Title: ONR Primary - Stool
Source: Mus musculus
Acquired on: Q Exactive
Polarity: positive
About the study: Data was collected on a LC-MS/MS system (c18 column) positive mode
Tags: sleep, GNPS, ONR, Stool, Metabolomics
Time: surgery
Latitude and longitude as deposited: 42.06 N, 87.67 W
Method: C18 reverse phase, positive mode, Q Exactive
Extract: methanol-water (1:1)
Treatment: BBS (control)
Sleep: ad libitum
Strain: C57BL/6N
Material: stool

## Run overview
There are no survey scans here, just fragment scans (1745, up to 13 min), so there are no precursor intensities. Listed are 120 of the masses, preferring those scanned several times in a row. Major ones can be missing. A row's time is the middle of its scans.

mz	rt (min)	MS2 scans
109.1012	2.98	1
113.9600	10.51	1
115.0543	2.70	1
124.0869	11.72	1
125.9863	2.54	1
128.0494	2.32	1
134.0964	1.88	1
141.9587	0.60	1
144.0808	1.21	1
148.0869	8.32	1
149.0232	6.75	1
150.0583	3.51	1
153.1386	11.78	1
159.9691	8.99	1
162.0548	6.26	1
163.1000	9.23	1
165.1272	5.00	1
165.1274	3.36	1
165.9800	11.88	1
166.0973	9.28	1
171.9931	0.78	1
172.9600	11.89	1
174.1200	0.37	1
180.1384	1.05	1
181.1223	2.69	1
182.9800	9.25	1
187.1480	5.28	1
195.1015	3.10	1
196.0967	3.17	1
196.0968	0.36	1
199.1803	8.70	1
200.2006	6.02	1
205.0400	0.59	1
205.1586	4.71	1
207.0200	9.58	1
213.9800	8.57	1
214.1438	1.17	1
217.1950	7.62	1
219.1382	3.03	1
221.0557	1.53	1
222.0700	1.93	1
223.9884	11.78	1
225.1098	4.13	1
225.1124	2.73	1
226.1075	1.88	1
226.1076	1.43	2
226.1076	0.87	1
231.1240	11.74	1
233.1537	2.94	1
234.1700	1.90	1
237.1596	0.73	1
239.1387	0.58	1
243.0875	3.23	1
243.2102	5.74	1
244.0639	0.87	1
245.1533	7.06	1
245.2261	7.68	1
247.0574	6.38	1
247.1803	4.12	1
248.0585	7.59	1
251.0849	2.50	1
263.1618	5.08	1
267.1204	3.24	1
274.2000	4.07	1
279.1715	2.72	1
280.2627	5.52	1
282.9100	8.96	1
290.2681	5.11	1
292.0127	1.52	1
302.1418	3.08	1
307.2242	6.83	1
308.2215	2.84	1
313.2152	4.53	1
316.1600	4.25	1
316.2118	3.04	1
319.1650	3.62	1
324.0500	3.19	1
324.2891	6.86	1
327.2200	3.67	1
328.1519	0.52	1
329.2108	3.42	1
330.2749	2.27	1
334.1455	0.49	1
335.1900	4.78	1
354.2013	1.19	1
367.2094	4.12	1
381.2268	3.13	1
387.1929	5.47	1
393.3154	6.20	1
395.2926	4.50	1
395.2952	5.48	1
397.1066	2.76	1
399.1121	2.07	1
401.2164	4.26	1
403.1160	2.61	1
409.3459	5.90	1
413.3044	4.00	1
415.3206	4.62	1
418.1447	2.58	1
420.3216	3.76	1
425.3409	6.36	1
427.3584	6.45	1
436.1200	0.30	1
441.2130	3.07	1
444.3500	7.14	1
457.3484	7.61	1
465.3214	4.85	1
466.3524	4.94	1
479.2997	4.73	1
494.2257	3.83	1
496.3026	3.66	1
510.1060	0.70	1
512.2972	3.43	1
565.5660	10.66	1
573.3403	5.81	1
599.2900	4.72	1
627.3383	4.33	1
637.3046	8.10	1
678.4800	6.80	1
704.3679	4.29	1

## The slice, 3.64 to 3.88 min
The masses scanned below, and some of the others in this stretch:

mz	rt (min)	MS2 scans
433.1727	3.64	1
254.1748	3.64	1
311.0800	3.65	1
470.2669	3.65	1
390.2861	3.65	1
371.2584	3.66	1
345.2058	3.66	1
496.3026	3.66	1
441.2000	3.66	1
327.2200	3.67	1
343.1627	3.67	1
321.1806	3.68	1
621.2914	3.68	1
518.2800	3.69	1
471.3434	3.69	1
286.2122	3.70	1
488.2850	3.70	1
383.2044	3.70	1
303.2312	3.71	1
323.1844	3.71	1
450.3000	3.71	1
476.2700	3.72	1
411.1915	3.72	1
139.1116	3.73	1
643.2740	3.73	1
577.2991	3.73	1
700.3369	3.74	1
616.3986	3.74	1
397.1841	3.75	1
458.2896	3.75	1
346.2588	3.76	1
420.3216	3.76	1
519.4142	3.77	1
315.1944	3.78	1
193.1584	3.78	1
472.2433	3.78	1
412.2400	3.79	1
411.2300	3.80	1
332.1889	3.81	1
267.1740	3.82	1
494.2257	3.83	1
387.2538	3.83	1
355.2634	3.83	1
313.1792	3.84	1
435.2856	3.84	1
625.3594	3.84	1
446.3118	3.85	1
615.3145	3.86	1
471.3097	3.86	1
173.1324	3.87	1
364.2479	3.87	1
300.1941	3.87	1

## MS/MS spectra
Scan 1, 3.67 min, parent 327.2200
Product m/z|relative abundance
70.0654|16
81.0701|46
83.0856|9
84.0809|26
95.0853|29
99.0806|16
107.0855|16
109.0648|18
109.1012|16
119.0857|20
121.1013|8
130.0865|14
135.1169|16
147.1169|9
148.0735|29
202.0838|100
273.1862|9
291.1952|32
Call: Low-mass fragments fit 147.1169 C11H15+, 135.1169 C10H15+, 121.1013 C9H13+, 119.0857 C9H11+, 109.1012 C8H13+, 109.0648 C7H9O+, 107.0855 C8H11+, 99.0806 C6H11O+, 95.0853 C7H11+, 84.0809 C5H10N+, 83.0856 C6H11+, 81.0701 C6H9+, 70.0654 C4H8N+. Often a marker: 84.0809 (lysine or pipecolate immonium), 70.0654 (proline immonium); isomers are possible. Formula: undetermined. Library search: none.

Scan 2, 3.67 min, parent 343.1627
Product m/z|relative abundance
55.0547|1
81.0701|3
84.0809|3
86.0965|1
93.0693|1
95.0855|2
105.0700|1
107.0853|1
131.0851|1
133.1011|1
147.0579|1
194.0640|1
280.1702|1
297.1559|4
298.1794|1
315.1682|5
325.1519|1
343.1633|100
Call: Tentative composition C17H24N2NaO4+. This scan alone may not settle the call. Confidence 0.72.
Peak assignments: 55.0547 = C4H7+; 81.0701 = C6H9+; 84.0809 = C5H10N+; 86.0965 = C5H12N+; 93.0693 = C7H9+; 95.0855 = C7H11+; 105.0700 = C8H9+; 107.0853 = C8H11+; 131.0851 = C10H11+; 133.1011 = C10H13+; 315.1682 = C16H24N2NaO3+ loss of CO; 325.1519 = C17H22N2NaO3+ loss of H2O; 343.1633 = C17H24N2NaO4+ precursor

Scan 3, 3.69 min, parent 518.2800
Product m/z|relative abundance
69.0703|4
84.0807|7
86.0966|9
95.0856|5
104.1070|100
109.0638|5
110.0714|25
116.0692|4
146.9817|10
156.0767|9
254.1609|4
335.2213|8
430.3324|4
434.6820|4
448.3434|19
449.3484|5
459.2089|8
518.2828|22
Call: Low-mass fragments fit 156.0767 C6H10N3O2+, 110.0714 C5H8N3+, 104.1070 C5H14NO+, 95.0856 C7H11+, 86.0966 C5H12N+, 84.0807 C5H10N+. Often a marker: 110.0714 (histidine immonium), 104.1070 (choline); isomers are possible. Formula: undetermined. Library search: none.

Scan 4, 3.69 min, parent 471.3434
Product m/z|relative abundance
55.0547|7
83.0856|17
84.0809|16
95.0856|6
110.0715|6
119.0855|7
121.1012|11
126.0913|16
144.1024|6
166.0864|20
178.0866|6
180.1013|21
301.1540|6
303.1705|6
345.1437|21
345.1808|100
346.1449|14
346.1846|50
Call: Low-mass fragments fit 144.1024 C7H14NO2+, 126.0913 C7H12NO+, 121.1012 C9H13+, 119.0855 C9H11+, 110.0715 C5H8N3+, 95.0856 C7H11+, 84.0809 C5H10N+, 83.0856 C6H11+, 55.0547 C4H7+. Often a marker: 84.0809 (lysine or pipecolate immonium); isomers are possible. Formula: undetermined. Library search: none.

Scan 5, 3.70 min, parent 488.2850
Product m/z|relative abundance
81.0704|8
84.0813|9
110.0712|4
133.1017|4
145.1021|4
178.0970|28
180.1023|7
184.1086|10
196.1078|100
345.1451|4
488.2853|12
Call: Low-mass fragments fit 84.0813 C5H10N+, 81.0704 C6H9+. Formula: undetermined. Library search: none.

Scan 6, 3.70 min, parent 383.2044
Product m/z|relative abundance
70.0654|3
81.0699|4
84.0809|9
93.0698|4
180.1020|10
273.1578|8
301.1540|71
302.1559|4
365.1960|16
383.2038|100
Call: Low-mass fragments fit 93.0698 C7H9+, 84.0809 C5H10N+, 81.0699 C6H9+. Ranked ion formulas (unconfirmed): C14H32N4O6P+ 0.15. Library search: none.

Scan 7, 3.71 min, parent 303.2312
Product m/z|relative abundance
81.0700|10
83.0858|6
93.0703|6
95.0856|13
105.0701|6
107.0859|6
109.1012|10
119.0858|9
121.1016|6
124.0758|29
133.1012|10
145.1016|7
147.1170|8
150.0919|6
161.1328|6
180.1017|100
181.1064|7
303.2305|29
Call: Tentative composition C20H31O2+. This scan alone may not settle the call. Much of the strong signal is not assigned to this ion.

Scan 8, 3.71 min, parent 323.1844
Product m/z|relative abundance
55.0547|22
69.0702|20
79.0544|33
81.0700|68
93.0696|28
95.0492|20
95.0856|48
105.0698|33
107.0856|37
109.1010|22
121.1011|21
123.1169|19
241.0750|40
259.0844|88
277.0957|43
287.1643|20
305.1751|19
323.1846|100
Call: Precursor loses H2O to 305.1751, 2 H2O to 287.1643. Low-mass fragments fit 123.1169 C9H15+, 121.1011 C9H13+, 109.1010 C8H13+, 107.0856 C8H11+, 105.0698 C8H9+, 95.0856 C7H11+, 95.0492 C6H7O+, 93.0696 C7H9+, 81.0700 C6H9+, 79.0544 C6H7+, 69.0702 C5H9+, 55.0547 C4H7+. Formula: undetermined. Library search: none.

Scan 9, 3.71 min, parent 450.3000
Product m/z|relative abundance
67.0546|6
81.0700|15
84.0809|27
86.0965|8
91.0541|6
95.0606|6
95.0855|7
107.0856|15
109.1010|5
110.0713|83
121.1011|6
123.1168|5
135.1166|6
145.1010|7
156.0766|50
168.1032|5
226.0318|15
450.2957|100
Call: Low-mass fragments fit 156.0766 C6H10N3O2+, 145.1010 C11H13+, 135.1166 C10H15+, 123.1168 C9H15+, 121.1011 C9H13+, 110.0713 C5H8N3+, 109.1010 C8H13+, 107.0856 C8H11+, 95.0855 C7H11+, 95.0606 C5H7N2+, 91.0541 C7H7+, 86.0965 C5H12N+, 84.0809 C5H10N+, 81.0700 C6H9+, 67.0546 C5H7+. Often a marker: 110.0713 (histidine immonium), 84.0809 (lysine or pipecolate immonium); isomers are possible. Formula: undetermined. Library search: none.

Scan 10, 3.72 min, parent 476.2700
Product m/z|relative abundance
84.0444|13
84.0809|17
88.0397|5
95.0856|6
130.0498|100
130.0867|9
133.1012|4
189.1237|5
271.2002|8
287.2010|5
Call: Low-mass fragments fit 130.0867 C6H12NO2+, 130.0498 C5H8NO3+, 95.0856 C7H11+, 84.0809 C5H10N+, 84.0444 C4H6NO+. Often a marker: 84.0809 (lysine or pipecolate immonium); isomers are possible. Formula: undetermined. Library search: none.

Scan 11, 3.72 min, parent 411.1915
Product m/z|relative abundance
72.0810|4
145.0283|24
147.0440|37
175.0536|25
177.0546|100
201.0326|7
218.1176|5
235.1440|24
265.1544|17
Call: [M+H]+ of C23H26N2O5, probably COc1cc(C=CC(=O)NCCCCNC(=O)C=Cc2ccc(O)cc2)ccc1O. Confidence 0.70.
Peak assignments: 72.0810 = C4H10N+; 145.0283 = C9H5O2+; 147.0440 = C9H7O2+ coumaroyl acylium; 177.0546 = C10H9O3+ feruloyl acylium; 218.1176 = C13H16NO2+ loss of C10H11NO3; 235.1440 = C13H19N2O2+ loss of C10H8O3; 265.1544 = C14H21N2O3+ loss of C9H6O2
Ranked candidates for C23H26N2O5 [M+H]+: COc1cc(C=CC(=O)NCCCCNC(=O)C=Cc2ccc(O)cc2)ccc1O, p=70%; Coumaroyl feruloylputrescine, COc1cc(C=CC(=O)N(CCCCN)C(=O)C=Cc2ccc(O)cc2)ccc1O, p=4%; none of these, p=26%

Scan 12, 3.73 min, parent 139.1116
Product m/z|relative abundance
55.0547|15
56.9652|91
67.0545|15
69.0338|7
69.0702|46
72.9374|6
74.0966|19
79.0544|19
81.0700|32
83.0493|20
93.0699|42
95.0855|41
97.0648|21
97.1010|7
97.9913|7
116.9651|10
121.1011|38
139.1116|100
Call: The ion is C9H15O+. Confidence 1.00.
Peak assignments: 55.0547 = C4H7+ loss of C5H8O; 67.0545 = C5H7+ loss of C4H8O; 69.0338 = C4H5O+ loss of C5H10; 69.0702 = C5H9+ loss of C4H6O; 79.0544 = C6H7+ loss of C3H8O; 81.0700 = C6H9+ loss of C3H6O; 83.0493 = C5H7O+ loss of C4H8; 93.0699 = C7H9+ loss of C2H6O; 95.0855 = C7H11+ loss of C2H4O; 97.0648 = C6H9O+ loss of C3H6; 97.1010 = C7H13+ loss of C2H2O; 121.1011 = C9H13+ loss of H2O; 139.1116 = C9H15O+ precursor
Ranked candidates: Trans,cis-2,6-Nonadienal, CCC=CCCC=CC=O as [M+H]+, p=7%; 4-Hydroxynonenal, CCCCCC(O)C=CC=O as [M+H-H2O]+, p=5%; 2-prop-2-enylcyclohexan-1-one, C=CCC1CCCCC1=O as [M+H]+, p=3%; none of these, p=85%

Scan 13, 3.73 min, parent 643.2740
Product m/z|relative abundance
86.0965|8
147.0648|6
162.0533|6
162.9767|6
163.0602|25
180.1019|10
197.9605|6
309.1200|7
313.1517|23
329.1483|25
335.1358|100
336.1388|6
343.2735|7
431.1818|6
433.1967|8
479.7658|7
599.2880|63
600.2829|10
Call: C33H40N4NaO8+; most likely C33H40N4O8 as [M+Na]+. No structure assigned. Confidence 0.73.
Peak assignments: 86.0965 = C5H12N+; 163.0602 = C6H11O5+; 180.1019 = C10H14NO2+

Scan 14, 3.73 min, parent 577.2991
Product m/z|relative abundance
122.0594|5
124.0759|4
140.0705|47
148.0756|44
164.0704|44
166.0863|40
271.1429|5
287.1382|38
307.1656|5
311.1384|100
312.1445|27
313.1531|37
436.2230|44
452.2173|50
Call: Tentative composition C32H41N4O6+. Confidence 0.58.
Peak assignments: 122.0594 = C7H8NO+; 124.0759 = C7H10NO+; 140.0705 = C7H10NO2+; 148.0756 = C9H10NO+; 164.0704 = C9H10NO2+; 166.0863 = C9H12NO2+; 271.1429 = C16H19N2O2+; 287.1382 = C16H19N2O3+; 307.1656 = C16H23N2O4+; 311.1384 = C18H19N2O3+; 313.1531 = C15H23NO6+•; 436.2230 = C25H30N3O4+ loss of C7H11NO2; 452.2173 = C25H30N3O5+ loss of C7H11NO

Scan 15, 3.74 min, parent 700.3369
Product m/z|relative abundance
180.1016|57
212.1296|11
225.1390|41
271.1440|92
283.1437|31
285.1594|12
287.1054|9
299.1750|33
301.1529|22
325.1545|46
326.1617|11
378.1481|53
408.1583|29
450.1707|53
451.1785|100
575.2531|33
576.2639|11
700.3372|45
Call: Ranked ion formulas (unconfirmed): C43H46N3O6+ 0.09. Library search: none.

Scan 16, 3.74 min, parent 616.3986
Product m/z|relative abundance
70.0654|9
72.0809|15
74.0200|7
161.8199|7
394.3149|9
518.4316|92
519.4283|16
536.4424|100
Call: C31H58N3O7S+; most likely C31H57N3O7S as [M+H]+. No structure assigned. Confidence 0.85. Likely class: Steroids and steroid derivatives.
Peak assignments: 70.0654 = C4H8N+; 72.0809 = C4H10N+; 518.4316 = C31H56N3O3+ loss of H2O4S; 536.4424 = C31H58N3O4+ loss of SO3
Ranked candidates for C31H57N3O7S [M+H]+: CC(CCC(=O)NCCCCNCCCN)C1CCC2C3C(O)CC4CC(OS(=O)(=O)O)CCC4(C)C3CC(O)C12C (in silico), p=7%; CC(CCC(=O)NCCCNCCCCN)C1CCC2C3C(O)CC4CC(OS(=O)(=O)O)CCC4(C)C3CC(O)C12C (in silico), p=7%; none of these, p=86%

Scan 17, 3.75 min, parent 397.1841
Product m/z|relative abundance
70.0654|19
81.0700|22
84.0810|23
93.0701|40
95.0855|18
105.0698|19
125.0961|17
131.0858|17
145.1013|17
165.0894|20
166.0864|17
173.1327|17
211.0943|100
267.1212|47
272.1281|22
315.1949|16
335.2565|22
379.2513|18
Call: Low-mass fragments fit 173.1327 C13H17+, 145.1013 C11H13+, 131.0858 C10H11+, 125.0961 C8H13O+, 105.0698 C8H9+, 95.0855 C7H11+, 93.0701 C7H9+, 84.0810 C5H10N+, 81.0700 C6H9+, 70.0654 C4H8N+. Often a marker: 84.0810 (lysine or pipecolate immonium), 70.0654 (proline immonium); isomers are possible. Formula: undetermined. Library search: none.

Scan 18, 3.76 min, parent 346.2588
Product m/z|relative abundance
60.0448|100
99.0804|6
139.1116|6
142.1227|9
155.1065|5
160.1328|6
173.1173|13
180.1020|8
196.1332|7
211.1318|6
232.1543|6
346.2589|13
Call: Tentative composition C18H36NO5+. This scan alone may not settle the call. Confidence 0.67.
Peak assignments: 60.0448 = C2H6NO+; 99.0804 = C6H11O+; 139.1116 = C9H15O+; 142.1227 = C8H16NO+; 155.1065 = C9H15O2+ loss of C9H21NO3; 160.1328 = C8H18NO2+ loss of C10H18O3; 173.1173 = C9H17O3+ loss of C9H19NO2; 180.1020 = C10H14NO2+; 232.1543 = C11H22NO4+ loss of C7H14O; 346.2589 = C18H36NO5+ precursor

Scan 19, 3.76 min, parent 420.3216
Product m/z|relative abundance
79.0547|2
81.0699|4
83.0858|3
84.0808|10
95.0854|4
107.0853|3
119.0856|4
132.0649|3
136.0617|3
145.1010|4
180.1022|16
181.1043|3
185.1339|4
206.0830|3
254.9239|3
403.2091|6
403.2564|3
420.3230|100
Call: Tentative composition C24H42N3O3+. This scan alone may not settle the call. Confidence 0.73.
Peak assignments: 79.0547 = C6H7+; 81.0699 = C6H9+; 83.0858 = C6H11+; 84.0808 = C5H10N+; 95.0854 = C7H11+; 107.0853 = C8H11+; 119.0856 = C9H11+; 132.0649 = C5H10NO3+; 145.1010 = C11H13+; 180.1022 = C10H14NO2+; 420.3230 = C24H42N3O3+ precursor

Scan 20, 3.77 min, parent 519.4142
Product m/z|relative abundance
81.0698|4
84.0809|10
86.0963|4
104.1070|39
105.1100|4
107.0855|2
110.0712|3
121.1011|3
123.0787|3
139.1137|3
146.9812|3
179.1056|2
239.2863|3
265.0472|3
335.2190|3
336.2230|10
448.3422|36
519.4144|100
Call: Tentative composition C31H55N2O4+. This scan alone may not settle the call. Confidence 0.89.
Peak assignments: 81.0698 = C6H9+; 84.0809 = C5H10N+; 86.0963 = C5H12N+; 104.1070 = C5H14NO+; 107.0855 = C8H11+; 121.1011 = C9H13+; 448.3422 = C27H46NO4+ loss of C4H9N; 519.4144 = C31H55N2O4+ precursor

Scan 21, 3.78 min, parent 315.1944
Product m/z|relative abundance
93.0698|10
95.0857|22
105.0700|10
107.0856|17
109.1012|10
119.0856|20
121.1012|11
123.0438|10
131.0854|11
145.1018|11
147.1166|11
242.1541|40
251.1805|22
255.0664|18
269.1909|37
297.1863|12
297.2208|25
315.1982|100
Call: Low-mass fragments fit 147.1166 C11H15+, 145.1018 C11H13+, 131.0854 C10H11+, 123.0438 C7H7O2+, 121.1012 C9H13+, 119.0856 C9H11+, 109.1012 C8H13+, 107.0856 C8H11+, 105.0700 C8H9+, 95.0857 C7H11+, 93.0698 C7H9+. Formula: undetermined. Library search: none.

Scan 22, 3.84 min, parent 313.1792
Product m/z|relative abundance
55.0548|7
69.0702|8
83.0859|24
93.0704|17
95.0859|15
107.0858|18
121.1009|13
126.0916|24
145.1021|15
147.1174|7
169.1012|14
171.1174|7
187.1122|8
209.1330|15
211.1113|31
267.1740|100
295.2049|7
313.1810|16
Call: The ion is C20H25O3+. Confidence 1.00.
Peak assignments: 55.0548 = C4H7+; 69.0702 = C5H9+; 83.0859 = C6H11+; 93.0704 = C7H9+; 95.0859 = C7H11+; 107.0858 = C8H11+; 121.1009 = C9H13+ loss of C11H12O3; 145.1021 = C11H13+ loss of C9H12O3; 147.1174 = C11H15+ loss of C9H10O3; 169.1012 = C13H13+ loss of C7H12O3; 171.1174 = C13H15+ loss of C7H10O3; 187.1122 = C13H15O+ loss of C7H10O2; 209.1330 = C16H17+ loss of C4H8O3; 211.1113 = C15H15O+ loss of C5H10O2; 267.1740 = C19H23O+ loss of CH2O2; 313.1810 = C20H25O3+ precursor

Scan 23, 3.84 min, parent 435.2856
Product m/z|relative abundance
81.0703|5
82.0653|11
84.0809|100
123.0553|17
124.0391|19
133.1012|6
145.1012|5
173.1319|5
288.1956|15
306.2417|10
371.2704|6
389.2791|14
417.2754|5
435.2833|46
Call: The ion is C24H39N2O5+. Confidence 0.97.
Peak assignments: 81.0703 = C6H9+; 82.0653 = C5H8N+; 84.0809 = C5H10N+; 123.0553 = C6H7N2O+; 124.0391 = C6H6NO2+; 133.1012 = C10H13+; 145.1012 = C11H13+; 173.1319 = C13H17+; 288.1956 = C18H26NO2+ loss of C6H13NO3; 306.2417 = C19H32NO2+ loss of C5H7NO3; 371.2704 = C23H35N2O2+ loss of CH2O2 + H2O; 389.2791 = C23H37N2O3+ loss of CH2O2; 417.2754 = C24H37N2O4+ loss of H2O; 435.2833 = C24H39N2O5+ precursor

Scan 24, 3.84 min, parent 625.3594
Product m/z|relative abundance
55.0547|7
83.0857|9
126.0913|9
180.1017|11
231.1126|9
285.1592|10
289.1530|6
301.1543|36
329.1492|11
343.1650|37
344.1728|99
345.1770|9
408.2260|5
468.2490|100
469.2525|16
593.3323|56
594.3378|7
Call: C34H49N4O7+; most likely C34H48N4O7 as [M+H]+. No structure assigned. Confidence 0.98. Likely class: Tetrapyrroles and derivatives.
Peak assignments: 55.0547 = C4H7+; 83.0857 = C6H11+; 126.0913 = C7H12NO+; 180.1017 = C10H14NO2+; 231.1126 = C13H15N2O2+; 285.1592 = C17H21N2O2+; 301.1543 = C17H21N2O3+; 329.1492 = C18H21N2O4+; 343.1650 = C19H23N2O4+; 344.1728 = C19H24N2O4+•; 468.2490 = C26H34N3O5+ loss of C8H15NO2; 593.3323 = C33H45N4O6+ loss of CH4O

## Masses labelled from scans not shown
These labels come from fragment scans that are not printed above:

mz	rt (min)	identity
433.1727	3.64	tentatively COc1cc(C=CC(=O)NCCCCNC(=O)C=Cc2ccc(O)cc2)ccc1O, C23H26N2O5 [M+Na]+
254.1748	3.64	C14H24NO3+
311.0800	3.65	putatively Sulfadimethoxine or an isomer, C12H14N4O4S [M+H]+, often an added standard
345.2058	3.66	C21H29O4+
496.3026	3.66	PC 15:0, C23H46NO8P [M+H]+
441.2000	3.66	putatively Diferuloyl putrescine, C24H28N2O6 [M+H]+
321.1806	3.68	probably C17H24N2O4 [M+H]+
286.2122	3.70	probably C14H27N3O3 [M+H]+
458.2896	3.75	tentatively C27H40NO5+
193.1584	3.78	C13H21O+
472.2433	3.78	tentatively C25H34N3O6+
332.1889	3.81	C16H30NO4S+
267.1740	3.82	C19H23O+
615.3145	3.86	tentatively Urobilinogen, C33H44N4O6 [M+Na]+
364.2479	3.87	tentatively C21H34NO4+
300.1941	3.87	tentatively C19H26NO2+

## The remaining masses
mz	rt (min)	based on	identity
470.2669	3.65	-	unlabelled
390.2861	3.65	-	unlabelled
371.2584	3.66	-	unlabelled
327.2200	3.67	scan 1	unlabelled
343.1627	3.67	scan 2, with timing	probably [M+Na]+ of the molecule that gives 321.1806 (C17H24N2O4)
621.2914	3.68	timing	probably [M+H]+ of the molecule that gives 643.2740 (C33H40N4O8)
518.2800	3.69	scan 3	unlabelled
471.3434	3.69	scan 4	unlabelled
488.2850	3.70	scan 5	unlabelled
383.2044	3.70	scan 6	unlabelled
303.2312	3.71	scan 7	tentatively C20H31O2+ (the spectrum may be mixed)
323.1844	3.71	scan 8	unlabelled
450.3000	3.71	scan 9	unlabelled
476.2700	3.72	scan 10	unlabelled
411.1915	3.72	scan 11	likely COc1cc(C=CC(=O)NCCCCNC(=O)C=Cc2ccc(O)cc2)ccc1O, C23H26N2O5 [M+H]+
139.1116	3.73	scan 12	C9H15O+
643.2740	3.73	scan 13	probably C33H40N4O8 [M+Na]+
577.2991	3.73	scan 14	tentatively C32H41N4O6+
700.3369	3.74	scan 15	unlabelled
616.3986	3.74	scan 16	probably C31H57N3O7S [M+H]+
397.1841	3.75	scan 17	unlabelled
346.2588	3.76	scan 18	tentatively C18H36NO5+
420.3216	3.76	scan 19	tentatively C24H42N3O3+
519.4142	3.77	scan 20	tentatively C31H55N2O4+
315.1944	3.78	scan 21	unlabelled
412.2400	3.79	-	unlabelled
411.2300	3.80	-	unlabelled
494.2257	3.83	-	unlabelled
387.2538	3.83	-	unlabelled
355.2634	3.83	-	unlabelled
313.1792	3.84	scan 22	C20H25O3+
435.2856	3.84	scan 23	C24H39N2O5+
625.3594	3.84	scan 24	probably C34H48N4O7 [M+H]+
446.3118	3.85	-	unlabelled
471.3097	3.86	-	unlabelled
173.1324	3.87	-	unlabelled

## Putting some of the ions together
- At 3.68 min, 2 masses probably come from one molecule, C17H24N2O4: 321.1806 [M+H]+ and 343.1627 [M+Na]+.
- At 3.73 min, 2 masses probably come from one molecule, C33H40N4O8: 643.2740 [M+Na]+ and 621.2914 [M+H]+.